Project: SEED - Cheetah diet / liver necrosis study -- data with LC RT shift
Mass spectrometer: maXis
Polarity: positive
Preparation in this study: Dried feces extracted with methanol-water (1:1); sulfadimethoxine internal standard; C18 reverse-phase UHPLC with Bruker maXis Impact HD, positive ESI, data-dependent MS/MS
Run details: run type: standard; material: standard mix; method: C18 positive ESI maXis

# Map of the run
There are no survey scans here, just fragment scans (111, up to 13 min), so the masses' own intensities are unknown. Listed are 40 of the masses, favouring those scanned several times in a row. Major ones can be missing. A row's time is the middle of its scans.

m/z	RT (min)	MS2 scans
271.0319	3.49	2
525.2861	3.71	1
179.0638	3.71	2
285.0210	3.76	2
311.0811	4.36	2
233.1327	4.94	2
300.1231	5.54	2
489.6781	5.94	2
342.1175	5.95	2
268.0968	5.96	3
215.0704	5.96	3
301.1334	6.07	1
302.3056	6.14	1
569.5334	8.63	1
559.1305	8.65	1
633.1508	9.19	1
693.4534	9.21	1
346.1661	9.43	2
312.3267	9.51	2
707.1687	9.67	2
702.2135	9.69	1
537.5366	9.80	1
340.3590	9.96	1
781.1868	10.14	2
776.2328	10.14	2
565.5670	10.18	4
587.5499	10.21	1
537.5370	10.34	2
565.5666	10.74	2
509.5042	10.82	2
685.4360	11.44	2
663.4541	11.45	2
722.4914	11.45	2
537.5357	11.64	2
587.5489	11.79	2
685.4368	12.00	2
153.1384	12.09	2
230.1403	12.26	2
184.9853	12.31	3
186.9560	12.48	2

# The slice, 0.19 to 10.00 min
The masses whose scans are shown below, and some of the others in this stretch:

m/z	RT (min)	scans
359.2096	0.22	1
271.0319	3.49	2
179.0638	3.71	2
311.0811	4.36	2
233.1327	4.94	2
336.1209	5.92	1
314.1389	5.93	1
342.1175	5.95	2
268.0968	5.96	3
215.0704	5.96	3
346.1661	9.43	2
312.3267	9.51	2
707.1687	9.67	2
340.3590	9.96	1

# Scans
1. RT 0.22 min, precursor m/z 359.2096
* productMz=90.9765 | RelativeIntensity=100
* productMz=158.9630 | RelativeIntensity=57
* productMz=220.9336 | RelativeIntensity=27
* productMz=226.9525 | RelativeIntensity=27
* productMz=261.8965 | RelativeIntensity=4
Tentative composition C22H28N2NaO+. Some main peaks are unassigned, so the spectrum may be mixed.

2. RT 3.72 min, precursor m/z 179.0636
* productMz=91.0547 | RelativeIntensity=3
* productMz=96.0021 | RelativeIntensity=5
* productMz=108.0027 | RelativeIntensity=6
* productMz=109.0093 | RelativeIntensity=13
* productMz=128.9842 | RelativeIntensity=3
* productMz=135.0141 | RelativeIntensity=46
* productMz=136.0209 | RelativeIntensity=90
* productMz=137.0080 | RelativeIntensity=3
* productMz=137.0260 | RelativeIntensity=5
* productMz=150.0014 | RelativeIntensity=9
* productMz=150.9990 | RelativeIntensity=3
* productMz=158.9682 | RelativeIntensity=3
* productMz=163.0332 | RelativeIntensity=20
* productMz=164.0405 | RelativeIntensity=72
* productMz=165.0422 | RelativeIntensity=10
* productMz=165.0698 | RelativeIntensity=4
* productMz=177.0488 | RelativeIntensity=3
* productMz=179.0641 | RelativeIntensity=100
Tentatively N,N-dimethyl-1,3-benzothiazol-2-amine, CN(C)c1nc2ccccc2s1 (C9H10N2S, [M+H]+).
Fragment ions: 135.0141: C7H5NS+•; 136.0209: C7H6NS+; 163.0332: C8H7N2S+; 164.0405: C8H8N2S+•; 179.0641: C9H11N2S+ (precursor)
Chance of each structure for C9H10N2S [M+H]+: N,N-dimethyl-1,3-benzothiazol-2-amine, CN(C)c1nc2ccccc2s1 (0.67); none of these (0.33)

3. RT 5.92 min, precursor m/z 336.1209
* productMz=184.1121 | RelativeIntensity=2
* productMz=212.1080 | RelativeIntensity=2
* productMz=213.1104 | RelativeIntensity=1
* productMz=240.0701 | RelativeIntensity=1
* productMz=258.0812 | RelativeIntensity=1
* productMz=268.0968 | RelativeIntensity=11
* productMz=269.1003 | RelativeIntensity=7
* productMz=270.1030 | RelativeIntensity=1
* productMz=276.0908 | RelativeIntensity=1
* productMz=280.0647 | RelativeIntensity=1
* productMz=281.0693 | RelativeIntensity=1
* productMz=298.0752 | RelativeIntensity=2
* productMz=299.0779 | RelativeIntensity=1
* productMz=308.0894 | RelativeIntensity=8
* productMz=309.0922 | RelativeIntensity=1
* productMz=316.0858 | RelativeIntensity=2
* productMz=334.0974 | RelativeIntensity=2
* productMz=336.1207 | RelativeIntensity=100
Likely Coumarin 314, CCOC(=O)c1cc2cc3c4c(c2oc1=O)CCCN4CCC3 (C18H19NO4, [M+Na]+). Another ion of the same compound would help confirm this.
Fragment ions: 184.1121: C13H14N+; 212.1080: C14H14NO+; 268.0968: C16H14NO3+ (*C(=O)c1cc2cc3c4c(c2oc1=O)CCCN4CCC3); 308.0894: C16H15NNaO4+; 336.1207: C18H19NNaO4+ (precursor)

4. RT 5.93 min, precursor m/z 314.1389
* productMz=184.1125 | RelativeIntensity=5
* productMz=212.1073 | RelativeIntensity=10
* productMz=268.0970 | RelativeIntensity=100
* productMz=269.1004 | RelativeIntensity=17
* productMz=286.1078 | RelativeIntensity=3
Appears at about the same time as scan 3, and the two masses fit one molecule, C18H19NO4, as [M+Na]+ there and [M+H]+ here. Likely Coumarin 314, CCOC(=O)c1cc2cc3c4c(c2oc1=O)CCCN4CCC3 (C18H19NO4, [M+H]+). Likely class: Coumarins and derivatives.
Fragment ions: 184.1125: C13H14N+; 212.1073: C14H14NO+; 268.0970: C16H14NO3+
Chance of each structure for C18H19NO4 [M+H]+: Coumarin 314, CCOC(=O)c1cc2cc3c4c(c2oc1=O)CCCN4CCC3 (0.89); none of these (0.11)

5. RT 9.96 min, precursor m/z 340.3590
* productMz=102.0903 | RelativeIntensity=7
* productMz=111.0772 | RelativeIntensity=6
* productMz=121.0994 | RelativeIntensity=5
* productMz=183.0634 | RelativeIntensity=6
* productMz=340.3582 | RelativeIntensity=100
Tentative composition C22H46NO+. A better scan would help confirm this.

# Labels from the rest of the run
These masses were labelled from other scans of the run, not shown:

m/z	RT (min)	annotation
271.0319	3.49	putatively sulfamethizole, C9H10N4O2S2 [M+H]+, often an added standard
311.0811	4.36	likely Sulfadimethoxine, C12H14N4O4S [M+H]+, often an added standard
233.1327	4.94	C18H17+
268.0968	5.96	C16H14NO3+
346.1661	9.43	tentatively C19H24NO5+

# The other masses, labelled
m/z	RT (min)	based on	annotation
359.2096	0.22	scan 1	tentatively C22H28N2NaO+ (the spectrum may be mixed)
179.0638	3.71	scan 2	tentatively N,N-dimethyl-1,3-benzothiazol-2-amine, C9H10N2S [M+H]+, usually a lab contaminant
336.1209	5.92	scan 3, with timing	probably [M+Na]+ of the molecule that gives 314.1389 (likely Coumarin 314), usually a lab contaminant
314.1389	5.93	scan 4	likely Coumarin 314, C18H19NO4 [M+H]+, usually a lab contaminant
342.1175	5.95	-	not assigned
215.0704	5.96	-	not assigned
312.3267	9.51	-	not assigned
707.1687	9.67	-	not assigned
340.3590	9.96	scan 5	tentatively C22H46NO+

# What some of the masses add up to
- At 5.93 min, 2 masses probably come from one molecule, likely Coumarin 314 (C18H19NO4), usually a lab contaminant: 314.1389 [M+H]+ and 336.1209 [M+Na]+.